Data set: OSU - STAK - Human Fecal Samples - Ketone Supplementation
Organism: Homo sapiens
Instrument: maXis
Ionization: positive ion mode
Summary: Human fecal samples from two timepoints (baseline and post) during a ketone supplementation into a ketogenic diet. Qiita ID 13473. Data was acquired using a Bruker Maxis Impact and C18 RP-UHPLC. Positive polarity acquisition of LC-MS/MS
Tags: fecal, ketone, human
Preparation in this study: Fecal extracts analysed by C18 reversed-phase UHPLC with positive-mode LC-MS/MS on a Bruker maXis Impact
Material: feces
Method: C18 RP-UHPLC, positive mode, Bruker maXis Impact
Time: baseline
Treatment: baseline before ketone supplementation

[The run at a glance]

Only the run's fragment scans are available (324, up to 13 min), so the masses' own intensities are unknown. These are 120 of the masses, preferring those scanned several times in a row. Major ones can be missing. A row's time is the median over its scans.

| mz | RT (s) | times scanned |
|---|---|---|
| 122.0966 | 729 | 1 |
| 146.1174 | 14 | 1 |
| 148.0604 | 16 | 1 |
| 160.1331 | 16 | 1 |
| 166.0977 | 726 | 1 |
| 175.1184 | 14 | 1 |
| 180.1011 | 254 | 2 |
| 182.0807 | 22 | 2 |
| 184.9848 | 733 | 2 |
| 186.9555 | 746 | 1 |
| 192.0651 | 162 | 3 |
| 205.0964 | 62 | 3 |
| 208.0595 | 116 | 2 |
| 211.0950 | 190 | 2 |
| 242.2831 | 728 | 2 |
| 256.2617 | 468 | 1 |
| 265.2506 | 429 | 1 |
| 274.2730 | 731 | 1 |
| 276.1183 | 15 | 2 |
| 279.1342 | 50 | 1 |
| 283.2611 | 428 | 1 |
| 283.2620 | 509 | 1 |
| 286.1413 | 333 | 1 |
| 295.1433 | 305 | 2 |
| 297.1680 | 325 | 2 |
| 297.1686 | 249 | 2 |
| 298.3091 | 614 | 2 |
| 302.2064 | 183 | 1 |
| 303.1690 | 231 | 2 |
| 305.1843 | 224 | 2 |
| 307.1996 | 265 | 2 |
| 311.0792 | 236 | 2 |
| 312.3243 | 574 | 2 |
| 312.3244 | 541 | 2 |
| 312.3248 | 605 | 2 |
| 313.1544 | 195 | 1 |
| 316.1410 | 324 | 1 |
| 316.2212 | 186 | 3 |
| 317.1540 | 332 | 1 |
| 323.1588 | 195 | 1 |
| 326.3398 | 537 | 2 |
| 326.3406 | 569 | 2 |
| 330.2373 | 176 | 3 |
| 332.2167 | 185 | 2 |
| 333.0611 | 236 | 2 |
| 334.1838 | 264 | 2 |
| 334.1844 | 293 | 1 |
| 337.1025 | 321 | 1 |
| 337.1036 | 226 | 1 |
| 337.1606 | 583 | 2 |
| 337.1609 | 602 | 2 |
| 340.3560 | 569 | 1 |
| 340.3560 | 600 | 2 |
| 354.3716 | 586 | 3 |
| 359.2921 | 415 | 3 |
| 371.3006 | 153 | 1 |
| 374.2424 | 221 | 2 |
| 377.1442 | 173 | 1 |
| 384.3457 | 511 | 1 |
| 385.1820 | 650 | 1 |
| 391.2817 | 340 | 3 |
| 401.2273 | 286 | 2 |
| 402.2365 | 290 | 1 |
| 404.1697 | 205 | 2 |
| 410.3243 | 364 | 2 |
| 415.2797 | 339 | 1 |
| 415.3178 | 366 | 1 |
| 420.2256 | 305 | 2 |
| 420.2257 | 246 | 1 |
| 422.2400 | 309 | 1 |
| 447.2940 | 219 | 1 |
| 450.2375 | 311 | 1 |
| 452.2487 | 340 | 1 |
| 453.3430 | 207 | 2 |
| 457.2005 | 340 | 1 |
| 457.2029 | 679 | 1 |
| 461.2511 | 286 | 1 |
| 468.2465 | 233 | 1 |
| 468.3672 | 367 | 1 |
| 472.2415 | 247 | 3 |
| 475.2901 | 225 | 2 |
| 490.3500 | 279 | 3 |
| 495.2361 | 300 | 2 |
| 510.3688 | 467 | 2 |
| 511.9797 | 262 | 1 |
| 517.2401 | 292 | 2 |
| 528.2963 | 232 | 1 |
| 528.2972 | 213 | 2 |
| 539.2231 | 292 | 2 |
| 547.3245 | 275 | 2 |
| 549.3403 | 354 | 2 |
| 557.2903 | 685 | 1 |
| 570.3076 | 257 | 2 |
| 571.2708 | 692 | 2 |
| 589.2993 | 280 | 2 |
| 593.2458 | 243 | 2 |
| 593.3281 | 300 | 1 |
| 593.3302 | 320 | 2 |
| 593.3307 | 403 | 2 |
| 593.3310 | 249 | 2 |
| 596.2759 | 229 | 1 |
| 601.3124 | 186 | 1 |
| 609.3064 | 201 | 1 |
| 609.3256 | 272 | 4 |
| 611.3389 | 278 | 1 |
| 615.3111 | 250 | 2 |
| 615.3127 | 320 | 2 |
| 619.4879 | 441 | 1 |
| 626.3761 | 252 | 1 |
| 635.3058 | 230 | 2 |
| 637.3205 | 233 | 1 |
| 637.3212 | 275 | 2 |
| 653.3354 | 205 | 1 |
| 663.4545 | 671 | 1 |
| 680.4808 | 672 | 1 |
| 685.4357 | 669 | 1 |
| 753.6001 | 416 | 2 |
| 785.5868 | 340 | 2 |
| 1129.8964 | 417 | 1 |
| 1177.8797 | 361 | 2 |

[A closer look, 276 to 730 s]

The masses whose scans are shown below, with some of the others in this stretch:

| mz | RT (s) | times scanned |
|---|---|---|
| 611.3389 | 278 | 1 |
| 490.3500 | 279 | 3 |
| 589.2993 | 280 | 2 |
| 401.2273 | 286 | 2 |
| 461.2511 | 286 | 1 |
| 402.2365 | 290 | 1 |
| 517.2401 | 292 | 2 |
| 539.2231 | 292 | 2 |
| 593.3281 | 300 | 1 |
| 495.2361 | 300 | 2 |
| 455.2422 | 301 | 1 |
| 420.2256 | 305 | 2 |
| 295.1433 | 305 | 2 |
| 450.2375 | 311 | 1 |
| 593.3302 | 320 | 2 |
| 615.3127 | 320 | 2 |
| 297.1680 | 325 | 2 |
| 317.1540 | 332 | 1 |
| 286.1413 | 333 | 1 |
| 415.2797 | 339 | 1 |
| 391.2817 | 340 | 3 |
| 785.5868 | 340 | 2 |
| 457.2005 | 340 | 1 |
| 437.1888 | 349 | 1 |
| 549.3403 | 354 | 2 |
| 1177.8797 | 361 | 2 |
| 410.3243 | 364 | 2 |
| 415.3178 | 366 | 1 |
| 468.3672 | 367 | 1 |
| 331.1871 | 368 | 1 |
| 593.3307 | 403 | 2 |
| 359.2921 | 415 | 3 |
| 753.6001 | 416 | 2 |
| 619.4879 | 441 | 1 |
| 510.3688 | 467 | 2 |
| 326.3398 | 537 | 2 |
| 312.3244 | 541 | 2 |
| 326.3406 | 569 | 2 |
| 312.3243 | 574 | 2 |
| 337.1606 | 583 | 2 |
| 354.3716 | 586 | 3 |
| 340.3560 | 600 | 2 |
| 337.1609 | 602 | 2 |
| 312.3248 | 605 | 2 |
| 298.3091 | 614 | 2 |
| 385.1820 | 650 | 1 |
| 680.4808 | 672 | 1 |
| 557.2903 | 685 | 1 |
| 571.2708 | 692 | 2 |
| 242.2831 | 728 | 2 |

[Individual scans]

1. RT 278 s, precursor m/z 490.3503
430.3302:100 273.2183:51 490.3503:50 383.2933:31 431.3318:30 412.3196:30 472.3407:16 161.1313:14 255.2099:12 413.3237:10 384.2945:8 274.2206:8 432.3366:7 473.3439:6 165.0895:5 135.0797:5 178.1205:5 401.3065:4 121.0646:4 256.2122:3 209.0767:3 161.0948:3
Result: Likely formula C29H47NO5 ([M+H]+, ion C29H48NO5+). Estimated probability 0.94. Likely class: Steroids and steroid derivatives.
Peaks: 135.0797 C9H11O+; 161.1313 C12H17+; 165.0895 C10H13O2+; 255.2099 C19H27+; 273.2183 C19H29O+; 383.2933 C26H39O2+; 412.3196 C27H42NO2+ loss of C2H6O3; 430.3302 C27H44NO3+ loss of C2H4O2; 472.3407 C29H46NO4+ loss of H2O; 490.3503 C29H48NO5+ precursor
Possible structures for C29H47NO5 [M+H]+ (probability): CC(=O)OC1CC(CO)CNC12OC1CC3C4CCC5CC(O)CCC5(C)C4CCC3(C)C1C2C (in silico), p=0.15; CC(=O)OC1CCC2(C)C(CCC3C2CCC2(C)C3CC3OC4(NCC(CO)CC4O)C(C)C32)C1 (in silico), p=0.03; other, p=0.82

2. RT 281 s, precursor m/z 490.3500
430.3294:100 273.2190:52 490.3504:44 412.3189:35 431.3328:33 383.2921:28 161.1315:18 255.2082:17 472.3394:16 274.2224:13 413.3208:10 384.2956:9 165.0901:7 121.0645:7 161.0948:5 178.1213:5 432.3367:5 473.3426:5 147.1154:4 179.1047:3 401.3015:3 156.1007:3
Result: Likely formula C29H47NO5 ([M+H]+, ion C29H48NO5+). Estimated probability 0.94. Likely class: Steroids and steroid derivatives.
Peaks: 121.0645 C8H9O+; 161.0948 C11H13O+; 161.1315 C12H17+; 165.0901 C10H13O2+; 178.1213 C11H16NO+; 255.2082 C19H27+; 273.2190 C19H29O+; 383.2921 C26H39O2+; 412.3189 C27H42NO2+ loss of C2H6O3; 430.3294 C27H44NO3+ loss of C2H4O2; 472.3394 C29H46NO4+ loss of H2O; 490.3504 C29H48NO5+ precursor
Possible structures for C29H47NO5 [M+H]+ (probability): CC(=O)OC1CC(CO)CNC12OC1CC3C4CCC5CC(O)CCC5(C)C4CCC3(C)C1C2C (in silico), p=0.15; CC(=O)OC1CCC2(C)C(CCC3C2CCC2(C)C3CC3OC4(NCC(CO)CC4O)C(C)C32)C1 (in silico), p=0.03; other, p=0.82

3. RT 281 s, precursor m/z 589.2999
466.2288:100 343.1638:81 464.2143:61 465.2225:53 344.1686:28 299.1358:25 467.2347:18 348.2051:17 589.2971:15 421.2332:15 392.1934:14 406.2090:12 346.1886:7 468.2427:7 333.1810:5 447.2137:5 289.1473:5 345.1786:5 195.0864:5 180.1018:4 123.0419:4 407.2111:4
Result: Likely formula C33H40N4O6 ([M+H]+, ion C33H41N4O6+). Estimated probability 0.97. Likely class: Tetrapyrroles and derivatives.
Peaks: 180.1018 C10H14NO2+; 289.1473 C11H21N4O5+; 343.1638 C19H23N2O4+; 346.1886 C22H24N3O+; 348.2051 C22H26N3O+; 447.2137 C28H31O5+; 464.2143 C26H30N3O5+; 465.2225 C28H33O6+; 466.2288 C26H32N3O5+; 589.2971 C33H41N4O6+ precursor
Possible structures for C33H40N4O6 [M+H]+ (probability): C=CC1=C(C)C(CC2=NC(=Cc3[nH]c(CC4NC(=O)C(C)=C4CC)c(C)c3CCC(=O)O)C(CCC(=O)O)=C2C)NC1=O, p=0.50; other, p=0.50

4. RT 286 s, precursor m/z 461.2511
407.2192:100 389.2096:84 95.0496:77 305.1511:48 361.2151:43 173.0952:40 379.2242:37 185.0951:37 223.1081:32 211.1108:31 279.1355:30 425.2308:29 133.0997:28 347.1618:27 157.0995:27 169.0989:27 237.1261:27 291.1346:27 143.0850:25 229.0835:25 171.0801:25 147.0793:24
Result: Likely formula C26H36O7 ([M+H]+, ion C26H37O7+). Estimated probability 0.89.
Peaks: 95.0496 C6H7O+; 133.0997 C10H13+; 143.0850 C11H11+; 147.0793 C10H11O+; 157.0995 C12H13+; 171.0801 C12H11O+; 173.0952 C12H13O+; 185.0951 C13H13O+; 211.1108 C15H15O+; 229.0835 C14H13O3+; 237.1261 C17H17O+; 347.1618 C23H23O3+; 361.2151 C25H29O2+; 379.2242 C25H31O3+; 389.2096 C26H29O3+; 407.2192 C26H31O4+ loss of 3 H2O; 425.2308 C26H33O5+ loss of 2 H2O
Possible structures for C26H36O7 [M+H]+ (probability): Tridesacetoxykhivorin, CC1(C)C(O)CC(O)C2(C)C1CC(O)C1(C)C2CCC2(C)C(c3ccoc3)OC(=O)C3OC321, p=0.15; CC1(C)C(O)CC(O)C2(C)C1CC(=O)C1(C)C2CCC2(C)C(c3ccoc3)OC(=O)CC21O, p=0.05; other, p=0.80

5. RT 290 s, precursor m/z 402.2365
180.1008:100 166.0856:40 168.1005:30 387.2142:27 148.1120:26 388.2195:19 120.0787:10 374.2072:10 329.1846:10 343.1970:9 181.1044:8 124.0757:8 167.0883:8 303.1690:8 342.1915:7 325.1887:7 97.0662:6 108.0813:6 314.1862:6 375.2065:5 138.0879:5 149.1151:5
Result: Candidate ion formulas, none certain: C22H32N3O4+ 0.22. Losses from the precursor: C2H4 to 374.2072. Small ions: 148.1120 C10H14N+, 108.0813 C7H10N+.

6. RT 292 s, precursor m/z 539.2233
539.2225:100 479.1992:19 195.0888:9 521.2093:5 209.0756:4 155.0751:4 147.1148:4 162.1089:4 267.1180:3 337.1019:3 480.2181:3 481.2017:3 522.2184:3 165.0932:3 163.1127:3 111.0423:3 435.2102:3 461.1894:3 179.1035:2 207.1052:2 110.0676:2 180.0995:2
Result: Likely formula C28H36O9 ([M+Na]+, ion C28H36NaO9+). This ion alone may not settle the call. Estimated probability 0.90.
Peaks: 111.0423 C4H8NaO2+; 179.1035 C9H16NaO2+; 337.1019 C18H18NaO5+; 435.2102 C25H32NaO5+; 461.1894 C26H30NaO6+ loss of C2H6O3; 479.1992 C26H32NaO7+ loss of C2H4O2; 521.2093 C28H34NaO8+ loss of H2O; 539.2225 C28H36NaO9+ precursor

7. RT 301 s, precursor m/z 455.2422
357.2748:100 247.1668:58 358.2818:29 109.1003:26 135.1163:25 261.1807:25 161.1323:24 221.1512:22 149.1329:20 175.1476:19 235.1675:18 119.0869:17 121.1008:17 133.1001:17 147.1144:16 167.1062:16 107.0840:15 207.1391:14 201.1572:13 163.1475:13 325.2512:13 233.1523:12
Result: Tentative composition C24H39O6S+. Estimated probability 0.80. Likely class: Steroids and steroid derivatives.
Peaks: 107.0840 C8H11+; 109.1003 C8H13+; 121.1008 C9H13+; 133.1001 C10H13+; 135.1163 C10H15+; 149.1329 C11H17+; 161.1323 C12H17+; 163.1475 C12H19+; 167.1062 C10H15O2+; 175.1476 C13H19+; 221.1512 C14H21O2+; 233.1523 C15H21O2+; 235.1675 C15H23O2+; 247.1668 C16H23O2+; 325.2512 C23H33O+; 357.2748 C24H37O2+ loss of H2O4S
Possible structures (probability): CC(CCC(=O)O)C1CCC2C3CCC4CC(OS(=O)(=O)O)CCC4(C)C3CC(O)C12C as [M+H-H2O]+, p=0.23; CC(CCC(=O)O)C1CCC2C3CC=C4CC(OS(=O)(=O)O)CCC4(C)C3CCC12C as [M+H]+, p=0.06; other, p=0.71

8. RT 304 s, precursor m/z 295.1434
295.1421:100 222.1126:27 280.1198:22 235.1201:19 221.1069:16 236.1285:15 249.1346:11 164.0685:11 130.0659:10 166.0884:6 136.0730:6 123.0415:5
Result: Composition C18H19N2O2+; not identified further. Estimated probability 0.99. Likely class: Indoles and derivatives.
Peaks: 130.0659 C9H8N+; 221.1069 C15H13N2+ loss of C3H6O2; 295.1421 C18H19N2O2+ precursor

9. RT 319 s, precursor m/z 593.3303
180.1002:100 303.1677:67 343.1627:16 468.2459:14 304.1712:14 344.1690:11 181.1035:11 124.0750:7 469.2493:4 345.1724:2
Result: Likely formula C33H44N4O6 ([M+H]+, ion C33H45N4O6+). Estimated probability 0.99. Likely class: Tetrapyrroles and derivatives.
Peaks: 124.0750 C7H10NO+; 468.2459 C26H34N3O5+
Possible structures for C33H44N4O6 [M+H]+ (probability): Urobilinogen, CCC1=C(C)C(Cc2[nH]c(Cc3[nH]c(CC4NC(=O)C(C)=C4CC)c(C)c3CCC(=O)O)c(CCC(=O)O)c2C)NC1=O, p=0.47; CCC1=C(C)C(Cc2[nH]c(Cc3[nH]c(CC4NC(=O)C(CC)=C4C)c(C)c3CCC(=O)O)c(CCC(=O)O)c2C)NC1=O, p=0.14; other, p=0.39

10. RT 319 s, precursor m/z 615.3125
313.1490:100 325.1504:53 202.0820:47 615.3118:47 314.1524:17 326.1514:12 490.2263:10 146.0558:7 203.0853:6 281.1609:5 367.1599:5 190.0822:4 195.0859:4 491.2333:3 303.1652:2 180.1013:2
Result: Appears at about the same time as scan 9, and together they fit one molecule, C33H44N4O6, as [M+H]+ there and [M+Na]+ here. [M+Na]+ of C33H44N4O6, probably Urobilinogen, CCC1=C(C)C(Cc2[nH]c(Cc3[nH]c(CC4NC(=O)C(C)=C4CC)c(C)c3CCC(=O)O)c(CCC(=O)O)c2C)NC1=O. Estimated probability 0.72. Likely class: Tetrapyrroles and derivatives.
Peaks: 146.0558 C4H8N3O3+; 490.2263 C26H33N3NaO5+; 615.3118 C33H44N4NaO6+ precursor
Possible structures for C33H44N4O6 [M+Na]+ (probability): Urobilinogen, CCC1=C(C)C(Cc2[nH]c(Cc3[nH]c(CC4NC(=O)C(C)=C4CC)c(C)c3CCC(=O)O)c(CCC(=O)O)c2C)NC1=O, p=0.72; CCC1=C(C)C(Cc2[nH]c(Cc3[nH]c(CC4NC(=O)C(CC)=C4C)c(C)c3CCC(=O)O)c(CCC(=O)O)c2C)NC1=O, p=0.08; other, p=0.20

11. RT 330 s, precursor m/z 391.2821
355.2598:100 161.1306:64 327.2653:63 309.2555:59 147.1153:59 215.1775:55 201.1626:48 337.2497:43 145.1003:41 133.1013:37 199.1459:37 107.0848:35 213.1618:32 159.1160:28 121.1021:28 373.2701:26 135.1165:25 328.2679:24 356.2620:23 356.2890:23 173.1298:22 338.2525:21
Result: Putatively 12-Ketolithocholic acid (C24H38O4, [M+H]+): C1CC2C(CC(=O)C3(C)C(C(C)CCC(=O)O)CCC23)C2(C)CCC(O)CC12. Compound class: Lipids and lipid-like molecules > Steroids and steroid derivatives.
Peaks: 107.0848 C8H11+; 121.1021 C9H13+; 133.1013 C10H13+; 135.1165 C10H15+; 145.1003 C11H13+; 147.1153 C11H15+; 159.1160 C12H15+; 161.1306 C12H17+; 199.1459 C15H19+; 201.1626 C15H21+; 213.1618 C16H21+; 215.1775 C16H23+; 309.2555 C23H33+; 327.2653 C23H35O+ loss of CH2O2 + H2O; 337.2497 C24H33O+ loss of 3 H2O; 355.2598 C24H35O2+ loss of 2 H2O; 373.2701 C24H37O3+ loss of H2O

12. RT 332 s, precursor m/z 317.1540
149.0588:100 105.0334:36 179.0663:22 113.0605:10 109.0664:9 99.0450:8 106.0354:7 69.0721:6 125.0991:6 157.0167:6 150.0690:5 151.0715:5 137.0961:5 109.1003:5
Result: Small ions: 113.0605 C6H9O2+, 99.0450 C5H7O2+.

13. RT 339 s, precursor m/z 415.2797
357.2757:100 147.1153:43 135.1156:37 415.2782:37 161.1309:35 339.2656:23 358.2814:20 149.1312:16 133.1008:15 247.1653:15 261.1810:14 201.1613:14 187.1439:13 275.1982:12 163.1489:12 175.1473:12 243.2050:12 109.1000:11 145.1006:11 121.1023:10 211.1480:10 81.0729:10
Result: ChenoDeoxyCholic acid, CC(CCC(=O)O)C1CCC2C3C(O)CC4CC(O)CCC4(C)C3CCC12C or a close isomer (C24H40O4, [M+Na]+). Estimated probability 0.90. Likely class: Steroids and steroid derivatives.
Peaks: 109.1000 C8H13+; 133.1008 C10H13+; 135.1156 C10H15+; 145.1006 C11H13+; 149.1312 C11H17+; 163.1489 C12H19+; 175.1473 C13H19+; 211.1480 C16H19+; 247.1653 C14H24NaO2+; 261.1810 C15H26NaO2+; 415.2782 C24H40NaO4+ precursor

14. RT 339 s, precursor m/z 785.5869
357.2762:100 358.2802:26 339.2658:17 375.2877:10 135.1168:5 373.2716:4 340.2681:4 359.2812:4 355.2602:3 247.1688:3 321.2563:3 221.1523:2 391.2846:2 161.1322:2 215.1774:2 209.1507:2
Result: Elutes with scan 13, and the two masses fit one molecule, C24H40O4, as [M+Na]+ there and [2M+H]+ here. The ion is then C48H81O8+.
Peaks: 135.1168 C10H15+; 339.2658 C24H35O+; 357.2762 C24H37O2+; 375.2877 C24H39O3+

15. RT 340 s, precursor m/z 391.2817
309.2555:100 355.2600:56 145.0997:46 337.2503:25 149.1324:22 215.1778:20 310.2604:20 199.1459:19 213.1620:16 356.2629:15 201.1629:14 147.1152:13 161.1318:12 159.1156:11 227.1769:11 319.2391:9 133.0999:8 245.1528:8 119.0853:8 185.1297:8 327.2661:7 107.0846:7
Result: 12-Ketolithocholic acid, C24H38O4, [M+H]+, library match (level 2). SMILES CC(CCC(=O)O)C1CCC2C3CCC4CC(O)CCC4(C)C3CC(=O)C12C. Belongs to Steroids and steroid derivatives.
Peaks: 107.0846 C8H11+; 119.0853 C9H11+; 133.0999 C10H13+; 145.0997 C11H13+; 147.1152 C11H15+; 149.1324 C11H17+; 159.1156 C12H15+; 161.1318 C12H17+; 199.1459 C15H19+; 201.1629 C15H21+; 213.1620 C16H21+; 215.1778 C16H23+; 227.1769 C17H23+; 245.1528 C16H21O2+; 309.2555 C23H33+; 319.2391 C24H31+; 327.2661 C23H35O+ loss of CH2O2 + H2O; 337.2503 C24H33O+ loss of 3 H2O; 355.2600 C24H35O2+ loss of 2 H2O

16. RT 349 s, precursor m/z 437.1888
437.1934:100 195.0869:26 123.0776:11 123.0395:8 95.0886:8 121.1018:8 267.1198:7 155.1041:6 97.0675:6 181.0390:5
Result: Tentative composition C24H30NaO6+. This ion alone may not settle the call. Estimated probability 0.74.
Peaks: 121.1018 C9H13+; 123.0776 C6H12NaO+; 155.1041 C7H16NaO2+; 195.0869 C7H15O6+; 437.1934 C24H30NaO6+ precursor

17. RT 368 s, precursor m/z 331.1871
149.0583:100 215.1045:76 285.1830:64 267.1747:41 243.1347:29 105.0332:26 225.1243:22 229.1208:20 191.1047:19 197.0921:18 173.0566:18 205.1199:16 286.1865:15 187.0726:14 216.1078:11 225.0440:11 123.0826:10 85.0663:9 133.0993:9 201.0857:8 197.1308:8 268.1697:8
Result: Tentatively Carnosol, CC(C)c1cc2c(c(O)c1O)C13CCCC(C)(C)C1CC2OC3=O (C20H26O4, [M+H]+). This scan alone may not settle the call. Estimated probability 0.52.
Peaks: 105.0332 C7H5O+; 149.0583 C9H9O2+; 191.1047 C12H15O2+; 197.1308 C15H17+; 215.1045 C14H15O2+; 229.1208 C15H17O2+; 267.1747 C19H23O+ loss of CH2O2 + H2O; 285.1830 C19H25O2+ loss of CH2O2
Possible structures for C20H26O4 [M+H]+ (probability): Carnosol, CC(C)c1cc2c(c(O)c1O)C13CCCC(C)(C)C1CC2OC3=O, p=0.52; CC(C)c1cc(O)c2c(c1O)C1CC3C(C)(C)CCCC23C(=O)O1, p=0.11; CC(C)C1=CC(=O)C2=C(CCC3C(C)(C(=O)O)CCCC23C)C1=O, p=0.05; CC(C)c1c(O)cc2c(c1O)C1CC3C(C)(C)CCCC23C(=O)O1, p=0.04; other, p=0.28

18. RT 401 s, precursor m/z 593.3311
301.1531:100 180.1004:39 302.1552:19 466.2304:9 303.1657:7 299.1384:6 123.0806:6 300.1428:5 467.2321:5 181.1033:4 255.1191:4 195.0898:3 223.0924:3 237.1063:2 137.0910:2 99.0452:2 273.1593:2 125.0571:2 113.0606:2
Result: Likely formula C33H44N4O6 ([M+H]+, ion C33H45N4O6+). Estimated probability 0.95. Likely class: Tetrapyrroles and derivatives.
Peaks: 123.0806 C8H11O+; 180.1004 C10H14NO2+; 299.1384 C17H19N2O3+; 300.1428 C14H22NO6+; 301.1531 C17H21N2O3+; 303.1657 C12H23N4O5+; 466.2304 C26H32N3O5+; 467.2321 C30H31N2O3+
Possible structures for C33H44N4O6 [M+H]+ (probability): Urobilinogen, CCC1=C(C)C(Cc2[nH]c(Cc3[nH]c(CC4NC(=O)C(C)=C4CC)c(C)c3CCC(=O)O)c(CCC(=O)O)c2C)NC1=O, p=0.45; other, p=0.55

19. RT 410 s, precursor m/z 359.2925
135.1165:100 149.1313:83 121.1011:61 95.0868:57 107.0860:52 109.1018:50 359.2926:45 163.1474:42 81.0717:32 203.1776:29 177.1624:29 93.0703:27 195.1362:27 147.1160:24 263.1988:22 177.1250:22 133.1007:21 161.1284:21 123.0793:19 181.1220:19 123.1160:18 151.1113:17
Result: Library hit: Lithocholic acid; C24H40O3; [M+H-H2O]+; OC1CCC2(C)C(CCC3C2CCC2(C)C(C(C)CCC(=O)O)CCC32)C1. Compound class: Lipids and lipid-like molecules / Steroids and steroid derivatives.
Peaks: 93.0703 C7H9+; 107.0860 C8H11+; 109.1018 C8H13+; 121.1011 C9H13+; 123.1160 C9H15+; 133.1007 C10H13+; 135.1165 C10H15+; 147.1160 C11H15+; 149.1313 C11H17+; 151.1113 C10H15O+; 163.1474 C12H19+; 177.1624 C13H21+; 181.1220 C11H17O2+; 195.1362 C12H19O2+; 203.1776 C15H23+; 263.1988 C17H27O2+ loss of C7H12; 359.2926 C24H39O2+ precursor

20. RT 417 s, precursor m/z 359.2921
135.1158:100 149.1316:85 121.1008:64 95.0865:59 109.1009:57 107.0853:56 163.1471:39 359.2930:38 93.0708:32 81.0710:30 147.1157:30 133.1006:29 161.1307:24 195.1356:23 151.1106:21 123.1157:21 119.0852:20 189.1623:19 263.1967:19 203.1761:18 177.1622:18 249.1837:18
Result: Composition C24H39O2+; not identified further. Estimated probability 1.00. Likely class: Steroids and steroid derivatives.
Peaks: 81.0710 C6H9+; 93.0708 C7H9+; 95.0865 C7H11+; 107.0853 C8H11+; 109.1009 C8H13+; 119.0852 C9H11+; 121.1008 C9H13+; 123.1157 C9H15+; 133.1006 C10H13+; 135.1158 C10H15+; 147.1157 C11H15+; 149.1316 C11H17+; 151.1106 C10H15O+; 161.1307 C12H17+; 163.1471 C12H19+; 177.1622 C13H21+; 189.1623 C14H21+; 249.1837 C16H25O2+; 359.2930 C24H39O2+ precursor

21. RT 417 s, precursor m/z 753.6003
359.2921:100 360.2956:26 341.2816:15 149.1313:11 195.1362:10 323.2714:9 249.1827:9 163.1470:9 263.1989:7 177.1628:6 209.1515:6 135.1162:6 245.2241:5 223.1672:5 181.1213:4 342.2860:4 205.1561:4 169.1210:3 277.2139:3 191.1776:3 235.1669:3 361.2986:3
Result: Appears at about the same time as scan 19, and the two masses fit one molecule, C24H40O3, as [M+H-H2O]+ there and [2M+H]+ here. The ion is then C48H81O6+.
Peaks: 135.1162 C10H15+; 149.1313 C11H17+; 163.1470 C12H19+; 177.1628 C13H21+; 181.1213 C11H17O2+; 195.1362 C12H19O2+; 209.1515 C13H21O2+; 223.1672 C14H23O2+; 245.2241 C18H29+; 249.1827 C16H25O2+; 263.1989 C17H27O2+; 323.2714 C24H35+; 341.2816 C24H37O+; 359.2921 C24H39O2+

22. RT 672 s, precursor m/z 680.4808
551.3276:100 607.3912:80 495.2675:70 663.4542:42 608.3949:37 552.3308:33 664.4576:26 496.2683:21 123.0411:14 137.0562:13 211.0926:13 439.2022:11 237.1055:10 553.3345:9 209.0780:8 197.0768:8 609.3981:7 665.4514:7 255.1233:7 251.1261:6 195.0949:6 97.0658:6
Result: [M+NH4]+ of C42H63O4P, probably Tris(2,4-di-tert-butylphenyl)phosphate, CC(C)(C)c1ccc(OP(=O)(Oc2ccc(C(C)(C)C)cc2C(C)(C)C)Oc2ccc(C(C)(C)C)cc2C(C)(C)C)c(C(C)(C)C)c1. Estimated probability 0.72. Likely class: Organic phosphoric acids and derivatives.
Peaks: 97.0658 C6H9O+; 439.2022 C26H32O4P+; 495.2675 C30H40O4P+; 551.3276 C34H48O4P+; 607.3912 C38H56O4P+ loss of C4H11N; 663.4542 C42H64O4P+ loss of NH3
Possible structures for C42H63O4P [M+NH4]+ (probability): Tris(2,4-di-tert-butylphenyl)phosphate, CC(C)(C)c1ccc(OP(=O)(Oc2ccc(C(C)(C)C)cc2C(C)(C)C)Oc2ccc(C(C)(C)C)cc2C(C)(C)C)c(C(C)(C)C)c1, p=0.72; other, p=0.28

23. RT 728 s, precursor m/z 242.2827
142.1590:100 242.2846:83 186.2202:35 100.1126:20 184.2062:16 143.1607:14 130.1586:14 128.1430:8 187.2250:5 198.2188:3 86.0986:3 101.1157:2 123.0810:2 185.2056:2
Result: Best structure, with high confidence: Tetrabutylammonium, CCCC[N+](CCCC)(CCCC)CCCC (C16H36N, [M]+). Estimated probability 0.97. Likely class: Organonitrogen compounds.
Peaks: 100.1126 C6H14N+; 128.1430 C8H18N+; 130.1586 C8H20N+; 142.1590 C9H20N+; 184.2062 C12H26N+ loss of C4H10; 186.2202 C12H28N+ loss of C4H8; 242.2846 C16H36N+ precursor
Possible structures for C16H36N [M]+ (probability): Tetrabutylammonium, CCCC[N+](CCCC)(CCCC)CCCC, p=0.97; other, p=0.03

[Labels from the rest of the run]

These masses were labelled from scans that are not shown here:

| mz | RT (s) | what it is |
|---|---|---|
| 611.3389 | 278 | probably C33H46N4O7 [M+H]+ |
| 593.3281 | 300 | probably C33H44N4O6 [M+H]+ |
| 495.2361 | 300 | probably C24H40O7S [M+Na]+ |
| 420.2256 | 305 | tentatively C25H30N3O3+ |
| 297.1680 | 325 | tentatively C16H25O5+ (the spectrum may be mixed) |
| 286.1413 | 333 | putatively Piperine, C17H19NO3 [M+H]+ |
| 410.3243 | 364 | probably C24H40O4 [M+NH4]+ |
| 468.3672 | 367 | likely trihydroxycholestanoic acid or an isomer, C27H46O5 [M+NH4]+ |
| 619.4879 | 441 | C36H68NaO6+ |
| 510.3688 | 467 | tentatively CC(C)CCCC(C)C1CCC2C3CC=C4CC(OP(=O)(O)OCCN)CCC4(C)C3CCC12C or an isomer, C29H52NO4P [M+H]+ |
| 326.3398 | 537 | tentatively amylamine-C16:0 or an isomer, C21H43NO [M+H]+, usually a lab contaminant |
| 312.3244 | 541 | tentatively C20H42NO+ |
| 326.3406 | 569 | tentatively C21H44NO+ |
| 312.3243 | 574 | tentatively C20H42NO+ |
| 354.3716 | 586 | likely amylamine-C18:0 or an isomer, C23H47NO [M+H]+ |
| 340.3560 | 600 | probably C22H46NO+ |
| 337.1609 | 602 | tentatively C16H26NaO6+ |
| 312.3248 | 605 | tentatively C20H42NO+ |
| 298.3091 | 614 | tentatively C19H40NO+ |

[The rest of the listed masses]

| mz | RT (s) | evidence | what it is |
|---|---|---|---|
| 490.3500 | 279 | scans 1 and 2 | probably C29H47NO5 [M+H]+ |
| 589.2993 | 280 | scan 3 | probably C33H40N4O6 [M+H]+ |
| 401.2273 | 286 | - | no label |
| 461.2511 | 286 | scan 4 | probably C26H36O7 [M+H]+ |
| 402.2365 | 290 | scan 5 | no label |
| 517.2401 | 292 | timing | probably [M+H]+ of the molecule that gives 539.2231 (C28H36O9) |
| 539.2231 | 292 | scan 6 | probably C28H36O9 [M+Na]+ |
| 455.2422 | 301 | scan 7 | tentatively C24H39O6S+ |
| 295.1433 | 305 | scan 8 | C18H19N2O2+ |
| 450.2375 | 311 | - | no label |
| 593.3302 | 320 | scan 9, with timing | probably [M+H]+ of the molecule that gives 615.3127 (likely Urobilinogen) |
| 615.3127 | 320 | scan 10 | likely Urobilinogen, C33H44N4O6 [M+Na]+ |
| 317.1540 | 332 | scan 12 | no label |
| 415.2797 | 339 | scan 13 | ChenoDeoxyCholic acid or an isomer, C24H40O4 [M+Na]+ |
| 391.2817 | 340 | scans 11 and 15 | putatively 12-Ketolithocholic acid, C24H38O4 [M+H]+ |
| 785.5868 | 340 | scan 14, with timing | probably [2M+H]+ of the molecule that gives 415.2797 (ChenoDeoxyCholic acid or an isomer) |
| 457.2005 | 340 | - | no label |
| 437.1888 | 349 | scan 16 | tentatively C24H30NaO6+ |
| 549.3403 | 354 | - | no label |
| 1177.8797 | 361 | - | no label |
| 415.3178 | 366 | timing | probably [M+H-2H2O]+ of the molecule that gives 468.3672 (likely trihydroxycholestanoic acid or an isomer) |
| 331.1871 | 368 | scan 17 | tentatively Carnosol, C20H26O4 [M+H]+ |
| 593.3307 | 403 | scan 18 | probably C33H44N4O6 [M+H]+ |
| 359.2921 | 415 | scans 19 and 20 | putatively Lithocholic acid, C24H40O3 [M+H-H2O]+ |
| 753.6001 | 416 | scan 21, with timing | probably [2M+H]+ of the molecule that gives 359.2921 (putatively Lithocholic acid) |
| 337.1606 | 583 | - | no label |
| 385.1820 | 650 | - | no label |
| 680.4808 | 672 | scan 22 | likely Tris(2,4-di-tert-butylphenyl)phosphate, C42H63O4P [M+NH4]+, usually a lab contaminant |
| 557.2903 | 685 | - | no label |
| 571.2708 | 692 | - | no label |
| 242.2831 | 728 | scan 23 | Tetrabutylammonium, C16H36N [M]+, usually a lab contaminant |

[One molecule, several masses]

- At 292 s, 2 masses probably come from one molecule, C28H36O9: 539.2231 [M+Na]+ and 517.2401 [M+H]+.
- At 320 s, 2 masses probably come from one molecule, likely Urobilinogen (C33H44N4O6): 615.3127 [M+Na]+ and 593.3302 [M+H]+.
- At 339 s, 2 masses probably come from one molecule, ChenoDeoxyCholic acid or an isomer (C24H40O4): 415.2797 [M+Na]+ and 785.5868 [2M+H]+.
- At 367 s, 2 masses probably come from one molecule, likely trihydroxycholestanoic acid or an isomer (C27H46O5): 468.3672 [M+NH4]+ and 415.3178 [M+H-2H2O]+.
- At 415 s, 2 masses probably come from one molecule, putatively Lithocholic acid (C24H40O3): 359.2921 [M+H-H2O]+ and 753.6001 [2M+H]+.